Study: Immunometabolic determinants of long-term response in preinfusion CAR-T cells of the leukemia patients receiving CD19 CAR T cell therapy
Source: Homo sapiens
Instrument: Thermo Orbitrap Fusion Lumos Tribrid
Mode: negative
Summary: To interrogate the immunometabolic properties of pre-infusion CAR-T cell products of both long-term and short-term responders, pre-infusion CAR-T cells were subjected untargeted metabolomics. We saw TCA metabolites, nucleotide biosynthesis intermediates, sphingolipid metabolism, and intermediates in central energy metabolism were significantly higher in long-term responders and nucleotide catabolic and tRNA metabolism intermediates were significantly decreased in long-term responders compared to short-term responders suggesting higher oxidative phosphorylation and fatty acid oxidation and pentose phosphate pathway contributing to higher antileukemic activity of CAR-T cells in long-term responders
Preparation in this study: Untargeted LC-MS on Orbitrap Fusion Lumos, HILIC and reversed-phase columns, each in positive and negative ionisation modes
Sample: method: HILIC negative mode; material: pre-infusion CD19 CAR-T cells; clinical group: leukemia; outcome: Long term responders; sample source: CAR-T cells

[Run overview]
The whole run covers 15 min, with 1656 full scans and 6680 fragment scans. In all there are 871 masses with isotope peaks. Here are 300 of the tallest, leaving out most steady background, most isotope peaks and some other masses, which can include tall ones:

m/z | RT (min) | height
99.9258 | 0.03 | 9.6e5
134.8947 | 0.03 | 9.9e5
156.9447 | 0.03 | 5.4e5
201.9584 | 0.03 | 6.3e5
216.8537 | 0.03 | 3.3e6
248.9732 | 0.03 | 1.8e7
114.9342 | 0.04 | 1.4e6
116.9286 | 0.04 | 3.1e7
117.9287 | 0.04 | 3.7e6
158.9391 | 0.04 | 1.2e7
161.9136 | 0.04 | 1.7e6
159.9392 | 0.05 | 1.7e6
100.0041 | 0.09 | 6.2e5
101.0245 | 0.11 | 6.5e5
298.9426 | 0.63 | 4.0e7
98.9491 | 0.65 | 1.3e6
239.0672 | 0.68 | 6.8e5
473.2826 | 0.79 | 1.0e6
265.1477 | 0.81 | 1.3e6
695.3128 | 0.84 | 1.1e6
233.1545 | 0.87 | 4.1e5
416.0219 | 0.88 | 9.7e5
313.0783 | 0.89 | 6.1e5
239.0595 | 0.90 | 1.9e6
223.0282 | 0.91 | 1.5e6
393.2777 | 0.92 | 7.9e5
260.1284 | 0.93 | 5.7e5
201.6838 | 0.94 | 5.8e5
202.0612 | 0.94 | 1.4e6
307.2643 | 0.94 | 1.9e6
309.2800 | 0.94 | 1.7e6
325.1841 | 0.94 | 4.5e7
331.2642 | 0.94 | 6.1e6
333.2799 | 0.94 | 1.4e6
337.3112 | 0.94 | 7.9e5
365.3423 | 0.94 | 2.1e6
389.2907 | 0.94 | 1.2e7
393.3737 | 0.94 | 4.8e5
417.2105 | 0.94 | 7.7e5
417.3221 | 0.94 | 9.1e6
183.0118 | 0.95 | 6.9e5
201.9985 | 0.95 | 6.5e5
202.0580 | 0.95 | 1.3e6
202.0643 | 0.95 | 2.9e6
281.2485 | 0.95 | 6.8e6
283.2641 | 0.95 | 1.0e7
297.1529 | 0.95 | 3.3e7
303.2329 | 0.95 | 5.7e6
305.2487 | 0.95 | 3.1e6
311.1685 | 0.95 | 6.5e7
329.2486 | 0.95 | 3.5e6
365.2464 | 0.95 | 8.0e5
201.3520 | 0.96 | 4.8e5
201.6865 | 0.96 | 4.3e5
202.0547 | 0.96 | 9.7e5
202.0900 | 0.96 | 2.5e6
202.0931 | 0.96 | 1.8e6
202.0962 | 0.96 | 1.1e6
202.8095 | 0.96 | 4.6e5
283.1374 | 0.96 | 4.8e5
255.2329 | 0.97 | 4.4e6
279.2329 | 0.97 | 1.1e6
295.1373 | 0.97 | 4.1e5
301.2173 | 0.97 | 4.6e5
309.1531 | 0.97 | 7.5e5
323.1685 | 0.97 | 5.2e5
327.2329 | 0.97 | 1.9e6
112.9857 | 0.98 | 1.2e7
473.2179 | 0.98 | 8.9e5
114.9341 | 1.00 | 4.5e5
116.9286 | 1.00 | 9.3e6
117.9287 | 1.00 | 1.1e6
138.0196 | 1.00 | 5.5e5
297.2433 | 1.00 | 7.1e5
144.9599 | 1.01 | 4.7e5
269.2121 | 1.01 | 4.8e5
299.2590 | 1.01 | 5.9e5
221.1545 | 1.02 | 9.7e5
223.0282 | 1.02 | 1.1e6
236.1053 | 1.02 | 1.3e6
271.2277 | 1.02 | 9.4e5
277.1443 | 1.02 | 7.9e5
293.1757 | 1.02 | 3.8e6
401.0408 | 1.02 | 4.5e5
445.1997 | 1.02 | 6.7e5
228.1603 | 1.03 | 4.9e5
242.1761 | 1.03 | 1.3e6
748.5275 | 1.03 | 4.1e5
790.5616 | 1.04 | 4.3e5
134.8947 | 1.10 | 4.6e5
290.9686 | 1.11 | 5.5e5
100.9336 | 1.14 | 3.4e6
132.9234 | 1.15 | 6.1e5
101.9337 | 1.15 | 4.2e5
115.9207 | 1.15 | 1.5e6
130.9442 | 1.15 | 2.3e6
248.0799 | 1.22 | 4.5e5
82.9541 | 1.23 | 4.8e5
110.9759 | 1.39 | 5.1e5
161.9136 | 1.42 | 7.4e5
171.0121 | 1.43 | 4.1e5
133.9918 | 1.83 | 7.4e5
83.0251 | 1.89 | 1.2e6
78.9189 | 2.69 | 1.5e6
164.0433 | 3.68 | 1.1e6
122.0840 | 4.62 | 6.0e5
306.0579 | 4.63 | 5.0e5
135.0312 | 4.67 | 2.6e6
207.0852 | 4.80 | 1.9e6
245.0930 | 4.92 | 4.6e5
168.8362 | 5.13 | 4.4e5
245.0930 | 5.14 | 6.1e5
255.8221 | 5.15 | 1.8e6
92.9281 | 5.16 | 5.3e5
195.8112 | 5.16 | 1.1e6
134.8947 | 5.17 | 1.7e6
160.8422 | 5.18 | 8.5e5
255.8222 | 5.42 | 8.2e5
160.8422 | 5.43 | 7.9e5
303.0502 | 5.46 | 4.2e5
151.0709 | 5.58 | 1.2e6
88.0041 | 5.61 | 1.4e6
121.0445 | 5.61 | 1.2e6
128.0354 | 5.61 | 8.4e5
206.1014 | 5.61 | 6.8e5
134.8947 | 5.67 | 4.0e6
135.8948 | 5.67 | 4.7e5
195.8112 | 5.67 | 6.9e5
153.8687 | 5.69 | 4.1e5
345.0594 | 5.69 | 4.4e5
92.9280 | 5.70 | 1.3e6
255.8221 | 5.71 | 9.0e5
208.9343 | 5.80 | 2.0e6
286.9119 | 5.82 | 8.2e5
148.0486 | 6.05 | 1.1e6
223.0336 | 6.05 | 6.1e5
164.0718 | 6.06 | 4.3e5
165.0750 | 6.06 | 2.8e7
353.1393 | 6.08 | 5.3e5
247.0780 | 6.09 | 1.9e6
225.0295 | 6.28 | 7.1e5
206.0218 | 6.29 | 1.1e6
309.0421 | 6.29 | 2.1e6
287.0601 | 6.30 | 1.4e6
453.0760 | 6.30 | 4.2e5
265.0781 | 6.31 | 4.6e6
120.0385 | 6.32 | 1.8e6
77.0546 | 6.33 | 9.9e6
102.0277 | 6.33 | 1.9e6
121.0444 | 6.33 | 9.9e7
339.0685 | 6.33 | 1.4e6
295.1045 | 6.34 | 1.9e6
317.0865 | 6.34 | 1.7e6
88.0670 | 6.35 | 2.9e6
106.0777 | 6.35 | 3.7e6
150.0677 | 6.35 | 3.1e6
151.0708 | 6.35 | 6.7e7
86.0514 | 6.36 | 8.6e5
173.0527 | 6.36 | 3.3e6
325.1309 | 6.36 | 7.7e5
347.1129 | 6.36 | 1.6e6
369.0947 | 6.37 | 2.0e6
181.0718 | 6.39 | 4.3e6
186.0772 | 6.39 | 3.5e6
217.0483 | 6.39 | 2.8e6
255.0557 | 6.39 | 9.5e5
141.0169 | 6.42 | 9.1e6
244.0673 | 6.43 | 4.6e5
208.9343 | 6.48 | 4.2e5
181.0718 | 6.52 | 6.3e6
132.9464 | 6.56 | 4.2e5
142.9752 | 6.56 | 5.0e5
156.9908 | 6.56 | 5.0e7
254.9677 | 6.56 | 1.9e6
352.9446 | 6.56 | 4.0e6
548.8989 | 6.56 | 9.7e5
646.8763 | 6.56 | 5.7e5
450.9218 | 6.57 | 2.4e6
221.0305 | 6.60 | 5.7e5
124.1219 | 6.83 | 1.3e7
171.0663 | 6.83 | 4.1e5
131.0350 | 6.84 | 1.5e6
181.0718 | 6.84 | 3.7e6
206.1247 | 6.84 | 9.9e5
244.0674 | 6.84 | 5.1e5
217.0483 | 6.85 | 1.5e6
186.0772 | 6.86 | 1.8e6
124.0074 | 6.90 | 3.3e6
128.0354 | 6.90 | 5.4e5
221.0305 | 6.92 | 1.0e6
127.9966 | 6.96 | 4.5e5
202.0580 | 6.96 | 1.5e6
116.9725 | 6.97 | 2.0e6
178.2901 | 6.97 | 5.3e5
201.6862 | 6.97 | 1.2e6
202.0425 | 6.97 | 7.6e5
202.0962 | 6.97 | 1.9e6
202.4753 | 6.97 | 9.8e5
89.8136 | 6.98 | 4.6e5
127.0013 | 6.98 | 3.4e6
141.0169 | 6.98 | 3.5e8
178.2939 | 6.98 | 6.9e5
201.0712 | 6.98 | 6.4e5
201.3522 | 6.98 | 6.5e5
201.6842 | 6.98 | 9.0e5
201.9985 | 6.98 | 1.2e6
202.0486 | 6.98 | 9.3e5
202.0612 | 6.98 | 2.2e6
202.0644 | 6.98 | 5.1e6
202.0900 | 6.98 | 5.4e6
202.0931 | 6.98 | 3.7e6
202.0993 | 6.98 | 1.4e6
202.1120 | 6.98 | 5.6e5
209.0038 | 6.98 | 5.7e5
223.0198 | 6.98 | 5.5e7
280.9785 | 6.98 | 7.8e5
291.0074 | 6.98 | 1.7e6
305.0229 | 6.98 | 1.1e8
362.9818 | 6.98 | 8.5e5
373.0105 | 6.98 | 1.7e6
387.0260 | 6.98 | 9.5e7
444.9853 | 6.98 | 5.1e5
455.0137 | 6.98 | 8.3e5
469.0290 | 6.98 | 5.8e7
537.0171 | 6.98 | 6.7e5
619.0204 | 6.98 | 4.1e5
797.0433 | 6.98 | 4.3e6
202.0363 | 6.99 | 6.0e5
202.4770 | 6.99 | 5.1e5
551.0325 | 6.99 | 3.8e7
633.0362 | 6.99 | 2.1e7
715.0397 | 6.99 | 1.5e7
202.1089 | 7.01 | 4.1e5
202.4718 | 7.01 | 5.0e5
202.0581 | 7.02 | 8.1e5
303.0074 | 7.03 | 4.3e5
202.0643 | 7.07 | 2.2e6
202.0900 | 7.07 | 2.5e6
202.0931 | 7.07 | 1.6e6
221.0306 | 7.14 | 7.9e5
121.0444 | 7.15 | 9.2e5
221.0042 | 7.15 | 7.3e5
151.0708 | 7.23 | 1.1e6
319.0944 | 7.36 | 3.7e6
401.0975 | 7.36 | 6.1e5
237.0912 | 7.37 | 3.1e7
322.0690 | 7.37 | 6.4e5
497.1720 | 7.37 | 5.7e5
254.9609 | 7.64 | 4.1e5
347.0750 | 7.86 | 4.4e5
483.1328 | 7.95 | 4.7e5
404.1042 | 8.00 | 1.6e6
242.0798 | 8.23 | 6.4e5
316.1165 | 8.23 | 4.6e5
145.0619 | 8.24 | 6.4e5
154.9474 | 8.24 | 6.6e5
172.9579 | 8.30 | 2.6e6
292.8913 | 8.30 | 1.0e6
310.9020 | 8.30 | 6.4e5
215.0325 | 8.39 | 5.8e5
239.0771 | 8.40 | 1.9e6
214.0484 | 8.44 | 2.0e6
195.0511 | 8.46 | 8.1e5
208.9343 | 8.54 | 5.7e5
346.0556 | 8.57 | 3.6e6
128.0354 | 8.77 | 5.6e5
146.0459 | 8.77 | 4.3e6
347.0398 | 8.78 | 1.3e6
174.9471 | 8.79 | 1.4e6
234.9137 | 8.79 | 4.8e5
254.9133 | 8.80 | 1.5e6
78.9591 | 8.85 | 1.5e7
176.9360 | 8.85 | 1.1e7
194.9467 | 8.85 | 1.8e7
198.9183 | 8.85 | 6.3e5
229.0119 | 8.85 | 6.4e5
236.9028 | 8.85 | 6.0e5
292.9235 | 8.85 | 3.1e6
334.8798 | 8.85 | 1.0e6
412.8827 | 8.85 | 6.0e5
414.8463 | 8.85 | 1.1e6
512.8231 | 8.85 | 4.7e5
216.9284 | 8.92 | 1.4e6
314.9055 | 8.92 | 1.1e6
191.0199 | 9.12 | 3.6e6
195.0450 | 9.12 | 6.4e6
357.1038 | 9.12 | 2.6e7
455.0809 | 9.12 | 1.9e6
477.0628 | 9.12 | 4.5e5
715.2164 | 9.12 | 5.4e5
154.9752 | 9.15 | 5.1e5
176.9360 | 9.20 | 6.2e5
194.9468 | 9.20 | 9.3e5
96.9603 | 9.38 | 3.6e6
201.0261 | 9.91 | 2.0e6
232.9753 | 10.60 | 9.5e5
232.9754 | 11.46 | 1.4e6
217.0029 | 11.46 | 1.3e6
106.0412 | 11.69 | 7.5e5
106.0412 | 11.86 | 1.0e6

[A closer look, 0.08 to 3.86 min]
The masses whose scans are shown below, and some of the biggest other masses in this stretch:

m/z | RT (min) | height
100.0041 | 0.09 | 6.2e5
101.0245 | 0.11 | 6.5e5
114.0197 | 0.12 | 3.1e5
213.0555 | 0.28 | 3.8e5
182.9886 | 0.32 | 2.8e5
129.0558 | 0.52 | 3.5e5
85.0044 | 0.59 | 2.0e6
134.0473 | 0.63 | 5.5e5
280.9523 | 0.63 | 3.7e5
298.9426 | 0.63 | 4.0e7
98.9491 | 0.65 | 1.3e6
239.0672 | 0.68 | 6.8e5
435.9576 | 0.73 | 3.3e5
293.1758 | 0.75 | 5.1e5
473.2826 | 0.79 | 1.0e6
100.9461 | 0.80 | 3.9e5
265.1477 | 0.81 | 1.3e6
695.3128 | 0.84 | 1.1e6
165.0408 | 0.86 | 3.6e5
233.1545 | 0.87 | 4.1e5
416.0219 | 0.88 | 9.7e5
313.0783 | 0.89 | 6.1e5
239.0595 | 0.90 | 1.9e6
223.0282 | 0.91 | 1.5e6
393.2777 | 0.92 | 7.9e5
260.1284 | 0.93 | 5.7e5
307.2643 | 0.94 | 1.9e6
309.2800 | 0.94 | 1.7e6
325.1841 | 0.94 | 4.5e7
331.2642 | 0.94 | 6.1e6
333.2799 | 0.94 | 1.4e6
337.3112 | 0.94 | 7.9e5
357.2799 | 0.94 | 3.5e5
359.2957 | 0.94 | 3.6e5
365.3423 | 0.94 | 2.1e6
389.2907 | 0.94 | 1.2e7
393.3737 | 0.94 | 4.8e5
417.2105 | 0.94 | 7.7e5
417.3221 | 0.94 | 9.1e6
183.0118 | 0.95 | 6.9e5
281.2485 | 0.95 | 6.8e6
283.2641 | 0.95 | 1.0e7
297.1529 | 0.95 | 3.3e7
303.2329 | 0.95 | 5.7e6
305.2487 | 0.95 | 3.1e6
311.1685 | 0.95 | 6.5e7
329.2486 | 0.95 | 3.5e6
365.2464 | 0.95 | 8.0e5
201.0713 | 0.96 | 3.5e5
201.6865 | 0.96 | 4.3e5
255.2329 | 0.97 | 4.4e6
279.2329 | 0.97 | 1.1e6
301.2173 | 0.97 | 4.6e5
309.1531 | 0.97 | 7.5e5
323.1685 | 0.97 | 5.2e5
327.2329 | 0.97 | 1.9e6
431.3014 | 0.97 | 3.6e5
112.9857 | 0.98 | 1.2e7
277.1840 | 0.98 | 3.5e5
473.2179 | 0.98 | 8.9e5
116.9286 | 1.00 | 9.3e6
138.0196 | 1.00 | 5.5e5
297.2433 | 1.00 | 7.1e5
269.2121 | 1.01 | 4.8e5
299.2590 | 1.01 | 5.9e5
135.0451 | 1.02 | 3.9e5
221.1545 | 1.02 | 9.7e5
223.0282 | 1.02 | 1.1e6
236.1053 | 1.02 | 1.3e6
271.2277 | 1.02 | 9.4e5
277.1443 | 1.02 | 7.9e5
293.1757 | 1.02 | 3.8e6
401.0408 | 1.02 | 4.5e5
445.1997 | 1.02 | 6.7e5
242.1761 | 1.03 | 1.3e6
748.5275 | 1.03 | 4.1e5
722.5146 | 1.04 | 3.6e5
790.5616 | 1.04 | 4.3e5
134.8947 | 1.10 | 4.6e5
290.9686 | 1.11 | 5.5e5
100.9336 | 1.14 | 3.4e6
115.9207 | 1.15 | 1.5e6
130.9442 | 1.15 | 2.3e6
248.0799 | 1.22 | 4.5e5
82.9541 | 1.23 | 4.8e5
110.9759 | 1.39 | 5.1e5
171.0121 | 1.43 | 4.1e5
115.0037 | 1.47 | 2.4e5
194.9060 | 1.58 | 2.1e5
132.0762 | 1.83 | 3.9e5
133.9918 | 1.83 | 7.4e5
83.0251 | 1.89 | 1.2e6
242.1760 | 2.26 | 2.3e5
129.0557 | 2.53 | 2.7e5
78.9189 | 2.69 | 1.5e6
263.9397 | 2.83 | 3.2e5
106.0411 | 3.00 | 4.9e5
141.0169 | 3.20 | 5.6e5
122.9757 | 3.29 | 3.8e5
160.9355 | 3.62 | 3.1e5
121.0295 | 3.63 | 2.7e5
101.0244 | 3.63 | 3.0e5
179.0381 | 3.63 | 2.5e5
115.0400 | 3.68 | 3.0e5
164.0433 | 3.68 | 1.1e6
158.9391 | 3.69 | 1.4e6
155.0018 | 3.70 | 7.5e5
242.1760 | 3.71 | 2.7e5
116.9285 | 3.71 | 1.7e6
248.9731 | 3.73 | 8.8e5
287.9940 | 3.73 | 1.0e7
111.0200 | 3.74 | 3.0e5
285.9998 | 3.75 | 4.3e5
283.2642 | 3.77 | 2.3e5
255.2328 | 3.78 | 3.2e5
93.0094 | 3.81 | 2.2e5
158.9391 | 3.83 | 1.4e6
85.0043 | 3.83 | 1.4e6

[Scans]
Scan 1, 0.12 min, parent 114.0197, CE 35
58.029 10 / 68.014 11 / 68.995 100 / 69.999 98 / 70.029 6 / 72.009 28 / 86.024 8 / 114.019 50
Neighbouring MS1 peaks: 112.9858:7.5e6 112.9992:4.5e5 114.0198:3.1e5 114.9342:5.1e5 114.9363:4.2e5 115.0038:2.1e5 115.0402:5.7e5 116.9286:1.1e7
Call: Composition C4H4NO3-; not identified further. Some main peaks are unassigned, so the spectrum may be mixed. The spectrum may be mixed.

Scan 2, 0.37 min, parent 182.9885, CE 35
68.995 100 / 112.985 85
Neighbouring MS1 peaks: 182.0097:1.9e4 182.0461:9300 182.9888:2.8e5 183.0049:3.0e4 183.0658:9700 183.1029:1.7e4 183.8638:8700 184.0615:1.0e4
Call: Composition C3HF6O2-; not identified further. Class: Organooxygen compounds. A better scan would help confirm this.
Peak formulas, by exact mass: m/z 112.985 C2F3O2- (loss of CHF3); m/z 68.995 CF3-

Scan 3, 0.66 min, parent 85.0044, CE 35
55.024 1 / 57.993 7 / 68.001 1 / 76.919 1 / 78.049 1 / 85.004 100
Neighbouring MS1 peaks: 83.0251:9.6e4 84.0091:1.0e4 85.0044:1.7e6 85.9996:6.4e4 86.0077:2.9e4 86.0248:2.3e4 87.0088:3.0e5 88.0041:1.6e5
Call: Likely formula C2H2N2O2 ([M-H]-, ion C2HN2O2-).
Peak formulas, by exact mass: m/z 85.004 C2HN2O2- precursor; m/z 68.001 C2N2O-•; m/z 57.993 CNO2- (loss of HCN)
Chance of each structure for C2H2N2O2 [M-H]-: 1-cyano-N-hydroxyformamide, N#CC(=O)NO (29%); Furoxan, [O-][n+]1ccno1 (8%); none of these (63%)

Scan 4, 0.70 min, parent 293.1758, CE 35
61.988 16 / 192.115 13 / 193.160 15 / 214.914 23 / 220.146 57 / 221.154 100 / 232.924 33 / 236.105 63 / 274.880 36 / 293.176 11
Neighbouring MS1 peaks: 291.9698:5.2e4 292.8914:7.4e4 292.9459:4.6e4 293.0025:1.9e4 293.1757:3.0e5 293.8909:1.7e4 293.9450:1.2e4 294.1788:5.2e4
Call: Composition C17H25O4-; not identified further.
Peak formulas, by exact mass: m/z 293.176 C17H25O4- precursor; m/z 236.105 C13H16O4-•; m/z 221.154 C14H21O2- (loss of C3H4O2); m/z 220.146 C14H20O2-•; m/z 193.160 C13H21O-; m/z 192.115 C12H16O2-•

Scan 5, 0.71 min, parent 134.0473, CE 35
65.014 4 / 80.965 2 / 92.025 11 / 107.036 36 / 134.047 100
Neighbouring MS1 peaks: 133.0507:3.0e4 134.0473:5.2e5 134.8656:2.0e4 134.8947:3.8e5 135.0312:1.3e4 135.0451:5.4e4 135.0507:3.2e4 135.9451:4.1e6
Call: Adenine, C5H5N5, [M-H]-, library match (level 2). SMILES c1(N)ncnc2[nH]cnc12. (Organoheterocyclic compounds > Imidazopyrimidines).
Peak formulas, by exact mass: m/z 134.047 C5H4N5- precursor; m/z 107.036 C4H3N4- (loss of HCN); m/z 92.025 C4H2N3- (loss of CH2N2); m/z 65.014 C3HN2- (loss of C2H3N3)

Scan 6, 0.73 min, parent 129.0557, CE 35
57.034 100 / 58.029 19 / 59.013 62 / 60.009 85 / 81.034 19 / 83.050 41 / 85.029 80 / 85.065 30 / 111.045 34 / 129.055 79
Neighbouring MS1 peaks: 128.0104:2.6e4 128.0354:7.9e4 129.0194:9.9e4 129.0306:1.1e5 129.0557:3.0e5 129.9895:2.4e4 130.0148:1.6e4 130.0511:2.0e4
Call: Composition C6H9O3-; not identified further.
Peak formulas, by exact mass: m/z 129.055 C6H9O3- precursor; m/z 111.045 C6H7O2- (loss of H2O); m/z 85.065 C5H9O- (loss of CO2); m/z 85.029 C4H5O2- (loss of C2H4O); m/z 83.050 C5H7O- (loss of CH2O2); m/z 81.034 C5H5O- (loss of CH4O2); m/z 59.013 C2H3O2- (loss of C4H6O); m/z 57.034 C3H5O- (loss of C3H4O2)

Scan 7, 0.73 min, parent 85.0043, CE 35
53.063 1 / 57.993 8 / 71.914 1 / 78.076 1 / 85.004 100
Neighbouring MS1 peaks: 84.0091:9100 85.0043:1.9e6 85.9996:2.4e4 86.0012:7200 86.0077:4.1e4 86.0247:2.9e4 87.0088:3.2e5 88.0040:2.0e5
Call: Likely formula C2H2N2O2 ([M-H]-, ion C2HN2O2-).
Peak formulas, by exact mass: m/z 85.004 C2HN2O2- precursor; m/z 57.993 CNO2- (loss of HCN)
Chance of each structure for C2H2N2O2 [M-H]-: 1-cyano-N-hydroxyformamide, N#CC(=O)NO (28%); none of these (72%)

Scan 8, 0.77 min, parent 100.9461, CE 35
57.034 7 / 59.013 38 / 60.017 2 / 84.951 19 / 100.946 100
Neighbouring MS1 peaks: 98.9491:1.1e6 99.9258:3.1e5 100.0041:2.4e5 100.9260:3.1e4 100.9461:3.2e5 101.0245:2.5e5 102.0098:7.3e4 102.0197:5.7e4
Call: No confident match or formula. The spectrum may be mixed.

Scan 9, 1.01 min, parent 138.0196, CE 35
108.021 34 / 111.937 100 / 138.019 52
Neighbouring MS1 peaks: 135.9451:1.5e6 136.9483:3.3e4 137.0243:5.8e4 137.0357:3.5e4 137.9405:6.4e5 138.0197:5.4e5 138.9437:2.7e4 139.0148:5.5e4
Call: Composition C6H4NO3-; not identified further. The spectrum may be mixed.

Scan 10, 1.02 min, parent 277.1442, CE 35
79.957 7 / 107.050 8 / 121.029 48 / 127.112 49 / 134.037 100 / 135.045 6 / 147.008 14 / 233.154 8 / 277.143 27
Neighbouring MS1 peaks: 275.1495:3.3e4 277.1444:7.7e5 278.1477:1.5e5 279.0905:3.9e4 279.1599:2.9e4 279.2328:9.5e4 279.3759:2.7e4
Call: Tentatively MEHP, CCCCC(CC)COC(=O)c1ccccc1C(=O)O (C16H22O4, [M-H]-). Class: Benzene and substituted derivatives.
Peak formulas, by exact mass: m/z 277.143 C16H21O4- precursor; m/z 233.154 C15H21O2- (loss of CO2); m/z 135.045 C8H7O2-; m/z 134.037 C8H6O2-•; m/z 127.112 C8H15O-; m/z 121.029 C7H5O2-; m/z 107.050 C7H7O-
Chance of each structure for C16H22O4 [M-H]-: MEHP, CCCCC(CC)COC(=O)c1ccccc1C(=O)O (50%); Octyl hydrogen phthalate, CCCCCCCCOC(=O)c1ccccc1C(=O)O (11%); none of these (39%)

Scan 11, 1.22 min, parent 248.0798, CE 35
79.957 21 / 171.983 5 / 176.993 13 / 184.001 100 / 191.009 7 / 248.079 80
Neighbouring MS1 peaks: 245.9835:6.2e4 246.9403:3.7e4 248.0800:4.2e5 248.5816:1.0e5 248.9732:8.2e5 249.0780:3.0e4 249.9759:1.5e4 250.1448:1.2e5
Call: Reads as multiply charged ion. This ion alone may not settle the call.

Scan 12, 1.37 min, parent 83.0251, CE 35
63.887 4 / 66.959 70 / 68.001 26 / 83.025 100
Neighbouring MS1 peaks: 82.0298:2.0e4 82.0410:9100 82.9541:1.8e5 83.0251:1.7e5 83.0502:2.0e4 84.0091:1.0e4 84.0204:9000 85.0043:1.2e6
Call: Likely formula C3H4N2O ([M-H]-, ion C3H3N2O-). The spectrum may be mixed.

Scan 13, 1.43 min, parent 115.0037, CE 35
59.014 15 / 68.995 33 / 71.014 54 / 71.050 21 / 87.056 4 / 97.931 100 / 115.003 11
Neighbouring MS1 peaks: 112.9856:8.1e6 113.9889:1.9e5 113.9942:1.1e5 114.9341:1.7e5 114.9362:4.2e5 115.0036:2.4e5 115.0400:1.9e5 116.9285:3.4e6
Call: Neutral losses: CO2 to 71.014. By mass alone: 71.014 C3H3O2-, 59.014 C2H3O2-. The spectrum may be mixed.

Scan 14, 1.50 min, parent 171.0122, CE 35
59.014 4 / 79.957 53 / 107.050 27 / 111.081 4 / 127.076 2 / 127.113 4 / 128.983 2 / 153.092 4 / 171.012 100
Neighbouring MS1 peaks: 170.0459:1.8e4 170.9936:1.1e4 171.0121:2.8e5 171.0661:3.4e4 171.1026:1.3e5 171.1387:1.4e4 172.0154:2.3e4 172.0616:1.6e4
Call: [M-H]- of C7H8O3S, probably p-Toluenesulfonic acid, Cc1ccc(S(=O)(=O)O)cc1.
Peak formulas, by exact mass: m/z 171.012 C7H7O3S- precursor; m/z 107.050 C7H7O- (loss of O2S); m/z 59.014 C2H3O2-
Chance of each structure for C7H8O3S [M-H]-: p-Toluenesulfonic acid, Cc1ccc(S(=O)(=O)O)cc1 (75%); 2-Methylbenzenesulfonic acid, Cc1ccccc1S(=O)(=O)O (5%); none of these (20%)

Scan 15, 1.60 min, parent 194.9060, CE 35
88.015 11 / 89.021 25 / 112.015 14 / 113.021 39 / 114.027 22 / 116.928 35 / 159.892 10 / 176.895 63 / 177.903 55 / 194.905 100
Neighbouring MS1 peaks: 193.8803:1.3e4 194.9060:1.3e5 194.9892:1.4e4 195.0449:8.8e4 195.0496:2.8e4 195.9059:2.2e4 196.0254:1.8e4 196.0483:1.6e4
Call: Reads as metal adduct ion. The spectrum may be mixed.

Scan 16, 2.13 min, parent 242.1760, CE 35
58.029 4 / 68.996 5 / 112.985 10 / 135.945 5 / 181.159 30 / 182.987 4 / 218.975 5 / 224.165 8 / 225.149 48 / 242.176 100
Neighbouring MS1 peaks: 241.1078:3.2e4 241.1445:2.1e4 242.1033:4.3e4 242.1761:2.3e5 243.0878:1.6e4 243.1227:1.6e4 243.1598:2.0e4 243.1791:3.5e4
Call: Likely formula C13H25NO3 ([M-H]-, ion C13H24NO3-). Class: Fatty Acyls. A better scan would help confirm this.
Peak formulas, by exact mass: m/z 242.176 C13H24NO3- precursor; m/z 225.149 C13H21O3- (loss of NH3); m/z 224.165 C13H22NO2- (loss of H2O); m/z 181.159 C12H21O- (loss of CH3NO2); m/z 58.029 C2H4NO-
Chance of each structure for C13H25NO3 [M-H]-: 13-amino-13-oxotridecanoic acid, NC(=O)CCCCCCCCCCCC(=O)O (in silico) (16%); none of these (84%)

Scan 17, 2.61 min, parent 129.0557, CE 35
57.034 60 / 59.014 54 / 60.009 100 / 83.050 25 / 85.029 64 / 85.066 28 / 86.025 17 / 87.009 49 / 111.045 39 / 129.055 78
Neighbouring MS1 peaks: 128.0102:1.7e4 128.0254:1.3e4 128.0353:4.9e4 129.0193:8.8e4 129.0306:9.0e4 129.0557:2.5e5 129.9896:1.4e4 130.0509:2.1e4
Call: Composition C6H9O3-; not identified further.
Peak formulas, by exact mass: m/z 129.055 C6H9O3- precursor; m/z 111.045 C6H7O2- (loss of H2O); m/z 87.009 C3H3O3- (loss of C3H6); m/z 85.066 C5H9O- (loss of CO2); m/z 85.029 C4H5O2- (loss of C2H4O); m/z 83.050 C5H7O- (loss of CH2O2); m/z 59.014 C2H3O2- (loss of C4H6O); m/z 57.034 C3H5O- (loss of C3H4O2)

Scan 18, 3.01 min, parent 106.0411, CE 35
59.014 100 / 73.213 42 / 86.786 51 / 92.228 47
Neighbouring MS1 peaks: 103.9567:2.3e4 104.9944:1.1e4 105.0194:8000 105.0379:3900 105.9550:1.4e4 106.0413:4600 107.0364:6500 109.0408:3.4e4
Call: Composition C5H4N3-; not identified further. May be an in-source fragment. Some main peaks are unassigned, so the spectrum may be mixed. The spectrum may be mixed.

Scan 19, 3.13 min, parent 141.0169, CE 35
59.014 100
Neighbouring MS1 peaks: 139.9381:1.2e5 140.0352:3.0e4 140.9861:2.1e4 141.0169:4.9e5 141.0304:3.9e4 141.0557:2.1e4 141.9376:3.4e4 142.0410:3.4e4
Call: Likely formula C4H8O4 ([M+Na-2H]-, ion C4H6NaO4-). This ion alone may not settle the call.
Peak formulas, by exact mass: m/z 59.014 C2H3O2- (loss of C2H3NaO2)

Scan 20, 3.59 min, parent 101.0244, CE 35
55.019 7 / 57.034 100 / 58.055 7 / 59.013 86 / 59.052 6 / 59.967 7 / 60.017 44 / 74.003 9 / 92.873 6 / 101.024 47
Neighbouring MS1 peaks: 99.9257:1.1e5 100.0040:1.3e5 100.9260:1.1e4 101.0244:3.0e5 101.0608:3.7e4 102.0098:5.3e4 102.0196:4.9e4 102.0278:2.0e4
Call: Composition C4H5O3-; not identified further. A better scan would help confirm this.
Peak formulas, by exact mass: m/z 101.024 C4H5O3- precursor; m/z 59.013 C2H3O2- (loss of C2H2O); m/z 57.034 C3H5O- (loss of CO2); m/z 55.019 C3H3O- (loss of CH2O2)

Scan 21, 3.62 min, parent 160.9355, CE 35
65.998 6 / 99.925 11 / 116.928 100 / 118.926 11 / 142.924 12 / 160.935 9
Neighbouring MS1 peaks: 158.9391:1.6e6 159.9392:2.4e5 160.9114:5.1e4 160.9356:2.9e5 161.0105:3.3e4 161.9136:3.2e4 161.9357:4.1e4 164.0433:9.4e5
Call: Reads as inorganic or metal-containing ion.

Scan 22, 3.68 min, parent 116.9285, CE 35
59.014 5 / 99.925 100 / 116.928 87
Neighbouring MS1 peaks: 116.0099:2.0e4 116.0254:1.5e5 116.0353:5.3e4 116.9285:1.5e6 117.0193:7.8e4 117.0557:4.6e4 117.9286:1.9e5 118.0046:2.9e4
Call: Reads as inorganic or metal-containing ion. A better scan would help confirm this.

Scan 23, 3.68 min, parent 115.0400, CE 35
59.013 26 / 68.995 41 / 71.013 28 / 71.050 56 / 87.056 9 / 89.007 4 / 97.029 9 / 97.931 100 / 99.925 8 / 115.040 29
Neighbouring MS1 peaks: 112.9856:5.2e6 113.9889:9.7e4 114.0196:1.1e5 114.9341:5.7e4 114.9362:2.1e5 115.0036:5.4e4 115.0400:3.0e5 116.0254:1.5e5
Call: Composition C5H7O3-; not identified further. The spectrum may be mixed.

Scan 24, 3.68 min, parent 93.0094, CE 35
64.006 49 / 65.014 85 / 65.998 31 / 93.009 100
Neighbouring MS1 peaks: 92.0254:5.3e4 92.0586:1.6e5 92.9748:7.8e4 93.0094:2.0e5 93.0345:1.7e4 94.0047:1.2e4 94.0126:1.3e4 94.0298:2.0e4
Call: Tentatively 2-(hydroxymethylidene)propanedinitrile, N#CC(C#N)=CO (C4H2N2O, [M-H]-).
Peak formulas, by exact mass: m/z 93.009 C4HN2O- precursor; m/z 65.998 C3NO- (loss of HCN); m/z 65.014 C3HN2- (loss of CO); m/z 64.006 C3N2-•
Chance of each structure for C4H2N2O [M-H]-: 2-(hydroxymethylidene)propanedinitrile, N#CC(C#N)=CO (52%); none of these (48%)

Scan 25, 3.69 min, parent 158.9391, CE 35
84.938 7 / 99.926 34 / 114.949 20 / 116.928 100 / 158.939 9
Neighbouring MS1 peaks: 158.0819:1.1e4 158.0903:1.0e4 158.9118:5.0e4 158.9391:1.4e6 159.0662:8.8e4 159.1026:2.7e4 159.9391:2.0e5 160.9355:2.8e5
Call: Reads as inorganic or metal-containing ion.

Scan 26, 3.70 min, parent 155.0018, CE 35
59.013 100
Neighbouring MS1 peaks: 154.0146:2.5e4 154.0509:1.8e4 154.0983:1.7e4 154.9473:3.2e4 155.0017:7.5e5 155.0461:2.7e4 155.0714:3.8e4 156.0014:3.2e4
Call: Ion formula probably C3H7O5S-. The call may need more than this one scan.
Peak formulas, by exact mass: m/z 59.013 C2H3O2- (loss of CH4O3S)
Chance of each structure for C3H8O5S [M-H]-: LLQ, O=S(=O)(O)CC(O)CO (45%); 2,2-dihydroxypropane-1-sulfonic acid, CC(O)(O)CS(=O)(=O)O (3%); none of these (52%)

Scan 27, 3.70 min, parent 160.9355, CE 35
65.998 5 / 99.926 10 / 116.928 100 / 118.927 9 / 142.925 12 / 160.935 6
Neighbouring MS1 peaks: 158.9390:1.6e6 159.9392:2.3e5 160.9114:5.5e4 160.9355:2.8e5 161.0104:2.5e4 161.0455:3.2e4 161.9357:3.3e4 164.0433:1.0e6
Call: Reads as inorganic or metal-containing ion.

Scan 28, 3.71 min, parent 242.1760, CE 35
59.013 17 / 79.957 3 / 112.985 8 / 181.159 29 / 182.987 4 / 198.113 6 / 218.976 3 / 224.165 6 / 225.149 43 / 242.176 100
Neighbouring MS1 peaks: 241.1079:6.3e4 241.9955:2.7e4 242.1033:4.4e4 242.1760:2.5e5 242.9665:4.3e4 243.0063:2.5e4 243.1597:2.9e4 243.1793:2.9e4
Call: Likely formula C13H25NO3 ([M-H]-, ion C13H24NO3-).
Peak formulas, by exact mass: m/z 242.176 C13H24NO3- precursor; m/z 225.149 C13H21O3- (loss of NH3); m/z 224.165 C13H22NO2- (loss of H2O); m/z 198.113 C10H16NO3- (loss of C3H8); m/z 181.159 C12H21O- (loss of CH3NO2); m/z 59.013 C2H3O2-
Chance of each structure for C13H25NO3 [M-H]-: 13-amino-13-oxotridecanoic acid, NC(=O)CCCCCCCCCCCC(=O)O (in silico) (7%); 2-amino-4-oxotridecanoic acid, CCCCCCCCCC(=O)CC(N)C(=O)O (4%); none of these (89%)

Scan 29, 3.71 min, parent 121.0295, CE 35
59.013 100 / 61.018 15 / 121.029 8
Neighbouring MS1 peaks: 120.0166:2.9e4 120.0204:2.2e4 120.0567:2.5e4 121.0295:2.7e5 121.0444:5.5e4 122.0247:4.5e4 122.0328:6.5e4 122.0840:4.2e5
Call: No annotation.

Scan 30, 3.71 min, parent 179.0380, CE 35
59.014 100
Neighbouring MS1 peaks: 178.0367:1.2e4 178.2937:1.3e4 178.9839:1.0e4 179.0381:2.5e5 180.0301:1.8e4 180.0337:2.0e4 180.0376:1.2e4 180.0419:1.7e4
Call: Ion formula probably C6H11O4S-.
Peak formulas, by exact mass: m/z 59.014 C2H3O2-

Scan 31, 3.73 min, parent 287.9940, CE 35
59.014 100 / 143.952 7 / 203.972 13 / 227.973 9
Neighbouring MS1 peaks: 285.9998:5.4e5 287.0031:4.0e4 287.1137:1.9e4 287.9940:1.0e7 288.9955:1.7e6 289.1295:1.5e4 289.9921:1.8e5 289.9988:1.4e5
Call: Ranked ion formulas (unconfirmed): C8H8N3O5P2- 0.08. By mass alone: 59.014 C2H3O2-.

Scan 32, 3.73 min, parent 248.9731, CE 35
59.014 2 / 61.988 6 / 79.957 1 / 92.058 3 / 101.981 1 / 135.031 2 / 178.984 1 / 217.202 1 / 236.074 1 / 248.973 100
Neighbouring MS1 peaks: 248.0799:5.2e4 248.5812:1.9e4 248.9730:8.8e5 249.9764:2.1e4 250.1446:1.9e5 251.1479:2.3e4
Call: Not annotated.

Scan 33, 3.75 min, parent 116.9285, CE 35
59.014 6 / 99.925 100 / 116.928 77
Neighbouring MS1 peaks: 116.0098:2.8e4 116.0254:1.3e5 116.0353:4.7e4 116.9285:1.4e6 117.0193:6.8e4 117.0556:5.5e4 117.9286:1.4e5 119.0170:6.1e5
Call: Reads as inorganic or metal-containing ion. A better scan would help confirm this.

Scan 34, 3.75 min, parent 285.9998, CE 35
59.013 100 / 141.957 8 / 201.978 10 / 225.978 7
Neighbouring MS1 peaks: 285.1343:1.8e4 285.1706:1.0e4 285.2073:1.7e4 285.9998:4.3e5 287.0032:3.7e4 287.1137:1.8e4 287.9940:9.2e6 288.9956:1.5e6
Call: Ranked ion formulas (unconfirmed): C5H10N3O7P2- 0.11. By mass alone: 59.013 C2H3O2-.

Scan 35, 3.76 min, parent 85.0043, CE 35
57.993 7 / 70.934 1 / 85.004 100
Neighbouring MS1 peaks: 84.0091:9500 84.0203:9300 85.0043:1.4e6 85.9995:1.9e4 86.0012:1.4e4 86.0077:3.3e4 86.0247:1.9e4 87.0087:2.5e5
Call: Likely formula C2H2N2O2 ([M-H]-, ion C2HN2O2-). A better scan would help confirm this.
Peak formulas, by exact mass: m/z 85.004 C2HN2O2- precursor; m/z 57.993 CNO2- (loss of HCN)
Chance of each structure for C2H2N2O2 [M-H]-: 1-cyano-N-hydroxyformamide, N#CC(=O)NO (43%); Furoxan, [O-][n+]1ccno1 (8%); none of these (49%)

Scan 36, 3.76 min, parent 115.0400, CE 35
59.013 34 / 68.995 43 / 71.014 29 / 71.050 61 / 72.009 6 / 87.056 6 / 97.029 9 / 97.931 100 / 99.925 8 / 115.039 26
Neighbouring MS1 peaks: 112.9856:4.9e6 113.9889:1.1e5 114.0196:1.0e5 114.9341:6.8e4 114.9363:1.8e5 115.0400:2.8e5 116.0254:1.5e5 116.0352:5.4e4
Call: Composition C5H7O3-; not identified further. The spectrum may be mixed.

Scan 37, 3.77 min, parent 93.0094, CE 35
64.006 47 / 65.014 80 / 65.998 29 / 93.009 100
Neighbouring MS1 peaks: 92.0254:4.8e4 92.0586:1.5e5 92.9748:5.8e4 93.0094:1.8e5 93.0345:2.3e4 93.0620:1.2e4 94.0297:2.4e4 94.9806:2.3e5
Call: Tentatively 2-(hydroxymethylidene)propanedinitrile, N#CC(C#N)=CO (C4H2N2O, [M-H]-).
Peak formulas, by exact mass: m/z 93.009 C4HN2O- precursor; m/z 65.998 C3NO- (loss of HCN); m/z 65.014 C3HN2- (loss of CO); m/z 64.006 C3N2-•
Chance of each structure for C4H2N2O [M-H]-: 2-(hydroxymethylidene)propanedinitrile, N#CC(C#N)=CO (52%); none of these (48%)

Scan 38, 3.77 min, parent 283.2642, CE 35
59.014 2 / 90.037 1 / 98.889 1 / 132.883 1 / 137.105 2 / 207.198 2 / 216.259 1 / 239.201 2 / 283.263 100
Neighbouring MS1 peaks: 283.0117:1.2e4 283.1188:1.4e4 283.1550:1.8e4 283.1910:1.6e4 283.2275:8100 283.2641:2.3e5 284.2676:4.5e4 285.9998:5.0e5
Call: Likely formula C18H36O2 ([M-H]-, ion C18H35O2-).

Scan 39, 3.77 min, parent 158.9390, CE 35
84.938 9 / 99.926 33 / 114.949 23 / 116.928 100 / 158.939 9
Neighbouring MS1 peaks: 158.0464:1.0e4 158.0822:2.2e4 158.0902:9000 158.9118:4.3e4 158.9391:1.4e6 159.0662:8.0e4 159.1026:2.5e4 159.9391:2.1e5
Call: Reads as inorganic or metal-containing ion.

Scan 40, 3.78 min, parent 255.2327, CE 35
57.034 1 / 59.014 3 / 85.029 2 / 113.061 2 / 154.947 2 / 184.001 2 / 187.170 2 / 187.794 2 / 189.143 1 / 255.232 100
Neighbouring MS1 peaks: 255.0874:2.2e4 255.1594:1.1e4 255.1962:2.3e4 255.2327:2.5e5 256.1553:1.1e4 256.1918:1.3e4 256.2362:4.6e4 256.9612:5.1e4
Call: Composition C16H31O2-; not identified further.

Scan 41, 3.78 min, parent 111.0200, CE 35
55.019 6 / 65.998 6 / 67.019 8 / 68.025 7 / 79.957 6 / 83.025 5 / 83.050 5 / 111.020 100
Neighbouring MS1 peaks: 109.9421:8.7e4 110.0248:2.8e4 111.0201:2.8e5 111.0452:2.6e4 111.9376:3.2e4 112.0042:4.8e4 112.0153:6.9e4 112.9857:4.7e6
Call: Composition C4H3N2O2-; not identified further.

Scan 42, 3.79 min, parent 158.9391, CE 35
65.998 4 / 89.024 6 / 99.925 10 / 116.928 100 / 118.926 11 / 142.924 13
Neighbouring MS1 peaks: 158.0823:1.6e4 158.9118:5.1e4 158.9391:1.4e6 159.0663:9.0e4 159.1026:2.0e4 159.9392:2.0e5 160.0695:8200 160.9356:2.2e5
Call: Reads as inorganic or metal-containing ion.

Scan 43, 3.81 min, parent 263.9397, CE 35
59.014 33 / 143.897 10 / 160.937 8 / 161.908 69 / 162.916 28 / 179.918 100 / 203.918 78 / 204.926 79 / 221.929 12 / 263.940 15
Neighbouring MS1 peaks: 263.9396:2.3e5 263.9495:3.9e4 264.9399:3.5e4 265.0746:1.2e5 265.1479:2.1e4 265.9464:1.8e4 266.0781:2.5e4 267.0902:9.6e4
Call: Reads as inorganic or metal-containing ion.

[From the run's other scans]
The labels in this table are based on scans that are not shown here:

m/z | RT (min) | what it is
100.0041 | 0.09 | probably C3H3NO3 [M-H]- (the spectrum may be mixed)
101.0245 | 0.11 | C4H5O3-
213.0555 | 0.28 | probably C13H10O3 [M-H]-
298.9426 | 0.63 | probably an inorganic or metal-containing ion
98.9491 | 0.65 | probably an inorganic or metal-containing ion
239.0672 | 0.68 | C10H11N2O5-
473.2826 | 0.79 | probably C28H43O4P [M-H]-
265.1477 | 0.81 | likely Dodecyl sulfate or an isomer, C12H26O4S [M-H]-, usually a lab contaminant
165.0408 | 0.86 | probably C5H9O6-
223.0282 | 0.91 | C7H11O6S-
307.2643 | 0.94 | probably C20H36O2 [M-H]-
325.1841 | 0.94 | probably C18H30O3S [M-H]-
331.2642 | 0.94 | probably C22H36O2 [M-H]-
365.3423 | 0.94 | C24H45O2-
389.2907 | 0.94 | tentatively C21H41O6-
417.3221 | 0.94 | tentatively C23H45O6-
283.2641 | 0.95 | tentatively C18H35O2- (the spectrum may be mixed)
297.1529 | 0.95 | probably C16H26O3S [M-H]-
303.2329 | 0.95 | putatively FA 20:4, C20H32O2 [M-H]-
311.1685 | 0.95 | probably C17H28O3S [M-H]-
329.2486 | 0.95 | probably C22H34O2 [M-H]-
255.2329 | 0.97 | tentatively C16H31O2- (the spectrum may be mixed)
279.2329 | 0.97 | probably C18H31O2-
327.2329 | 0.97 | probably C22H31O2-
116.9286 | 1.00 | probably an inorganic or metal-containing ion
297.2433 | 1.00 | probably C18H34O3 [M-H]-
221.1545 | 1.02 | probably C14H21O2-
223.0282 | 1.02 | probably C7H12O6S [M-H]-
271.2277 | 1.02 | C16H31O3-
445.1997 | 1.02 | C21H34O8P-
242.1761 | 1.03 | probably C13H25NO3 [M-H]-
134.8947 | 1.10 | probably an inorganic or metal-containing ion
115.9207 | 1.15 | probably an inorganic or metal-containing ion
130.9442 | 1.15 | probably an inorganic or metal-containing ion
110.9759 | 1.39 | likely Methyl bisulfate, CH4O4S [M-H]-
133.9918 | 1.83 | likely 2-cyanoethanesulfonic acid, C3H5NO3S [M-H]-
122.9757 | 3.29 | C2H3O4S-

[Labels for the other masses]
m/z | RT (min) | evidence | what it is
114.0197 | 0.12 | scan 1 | probably C4H4NO3- (the spectrum may be mixed)
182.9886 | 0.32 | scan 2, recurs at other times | probably C3HF6O2- (perhaps background, or a peak's tail)
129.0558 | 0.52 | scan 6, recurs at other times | C6H9O3- (perhaps background, or a peak's tail)
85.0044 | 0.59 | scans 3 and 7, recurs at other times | probably C2H2N2O2 [M-H]- (perhaps background, or a peak's tail)
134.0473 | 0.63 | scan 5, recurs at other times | putatively Adenine, C5H5N5 [M-H]- (perhaps background, or a peak's tail)
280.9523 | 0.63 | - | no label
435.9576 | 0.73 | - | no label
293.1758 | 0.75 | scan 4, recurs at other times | C17H25O4- (perhaps background, or a peak's tail)
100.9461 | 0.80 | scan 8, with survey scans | probably an isotope peak of 98.9491
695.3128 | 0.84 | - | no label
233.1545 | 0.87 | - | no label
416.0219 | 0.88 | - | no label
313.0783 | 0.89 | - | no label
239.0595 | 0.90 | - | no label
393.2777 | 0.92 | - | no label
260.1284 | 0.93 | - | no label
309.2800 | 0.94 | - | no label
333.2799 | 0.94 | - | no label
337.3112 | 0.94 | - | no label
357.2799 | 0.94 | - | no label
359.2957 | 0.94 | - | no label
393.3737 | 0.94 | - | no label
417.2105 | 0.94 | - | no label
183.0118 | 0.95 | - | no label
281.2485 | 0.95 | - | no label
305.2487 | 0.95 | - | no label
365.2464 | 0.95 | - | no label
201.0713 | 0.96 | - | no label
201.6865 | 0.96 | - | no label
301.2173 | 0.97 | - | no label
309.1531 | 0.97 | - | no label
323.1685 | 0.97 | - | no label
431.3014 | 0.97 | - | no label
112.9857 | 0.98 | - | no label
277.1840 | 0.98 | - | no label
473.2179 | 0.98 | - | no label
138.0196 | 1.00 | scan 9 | probably C6H4NO3- (the spectrum may be mixed)
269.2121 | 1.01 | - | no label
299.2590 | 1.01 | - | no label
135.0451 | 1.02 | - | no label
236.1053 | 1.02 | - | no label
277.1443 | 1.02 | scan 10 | tentatively MEHP, C16H22O4 [M-H]-, usually a lab contaminant
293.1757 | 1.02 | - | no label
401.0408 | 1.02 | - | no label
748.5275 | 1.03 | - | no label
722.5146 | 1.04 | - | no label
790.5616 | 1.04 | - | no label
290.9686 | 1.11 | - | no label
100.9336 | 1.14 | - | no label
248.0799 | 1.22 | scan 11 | probably a multiply charged ion
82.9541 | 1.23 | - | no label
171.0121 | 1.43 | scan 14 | likely p-Toluenesulfonic acid, C7H8O3S [M-H]-, usually a lab contaminant
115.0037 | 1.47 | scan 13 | no label
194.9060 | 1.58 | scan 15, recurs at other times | probably a metal adduct ion (perhaps background, or a peak's tail)
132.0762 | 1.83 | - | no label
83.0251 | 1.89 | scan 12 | probably C3H4N2O [M-H]- (the spectrum may be mixed)
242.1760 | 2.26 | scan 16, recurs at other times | probably C13H25NO3 [M-H]- (perhaps background, or a peak's tail)
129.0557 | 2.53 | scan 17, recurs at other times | C6H9O3- (perhaps background, or a peak's tail)
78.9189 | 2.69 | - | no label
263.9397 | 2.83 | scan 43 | probably an inorganic or metal-containing ion
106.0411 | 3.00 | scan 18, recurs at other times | probably C5H4N3- (the spectrum may be mixed) (perhaps background, or a peak's tail)
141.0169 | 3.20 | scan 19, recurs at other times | probably C4H8O4 [M+Na-2H]- (perhaps background, or a peak's tail)
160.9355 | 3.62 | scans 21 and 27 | probably an inorganic or metal-containing ion
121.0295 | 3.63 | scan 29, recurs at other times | no label (perhaps background, or a peak's tail)
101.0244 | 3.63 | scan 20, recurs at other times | probably C4H5O3- (perhaps background, or a peak's tail)
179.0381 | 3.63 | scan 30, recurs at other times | tentatively C6H11O4S- (perhaps background, or a peak's tail)
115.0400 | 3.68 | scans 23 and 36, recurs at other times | probably C5H7O3- (the spectrum may be mixed) (perhaps background, or a peak's tail)
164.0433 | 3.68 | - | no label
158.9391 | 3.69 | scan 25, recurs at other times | probably an inorganic or metal-containing ion (perhaps background, or a peak's tail)
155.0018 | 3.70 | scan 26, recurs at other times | tentatively C3H7O5S- (perhaps background, or a peak's tail)
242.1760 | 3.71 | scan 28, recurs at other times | probably C13H25NO3 [M-H]- (perhaps background, or a peak's tail)
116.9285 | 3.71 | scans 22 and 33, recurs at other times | probably an inorganic or metal-containing ion (perhaps background, or a peak's tail)
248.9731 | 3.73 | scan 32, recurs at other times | no label (perhaps background, or a peak's tail)
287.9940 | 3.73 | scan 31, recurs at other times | no label (perhaps background, or a peak's tail)
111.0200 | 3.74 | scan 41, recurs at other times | probably C4H3N2O2- (perhaps background, or a peak's tail)
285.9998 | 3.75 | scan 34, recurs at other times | no label (perhaps background, or a peak's tail)
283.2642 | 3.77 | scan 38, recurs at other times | probably C18H36O2 [M-H]- (perhaps background, or a peak's tail)
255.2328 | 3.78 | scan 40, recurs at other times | probably C16H31O2- (perhaps background, or a peak's tail)
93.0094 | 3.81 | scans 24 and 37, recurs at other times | tentatively 2-(hydroxymethylidene)propanedinitrile, C4H2N2O [M-H]- (perhaps background, or a peak's tail)
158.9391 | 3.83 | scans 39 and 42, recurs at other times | probably an inorganic or metal-containing ion (perhaps background, or a peak's tail)
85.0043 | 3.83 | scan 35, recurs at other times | probably C2H2N2O2 [M-H]- (perhaps background, or a peak's tail)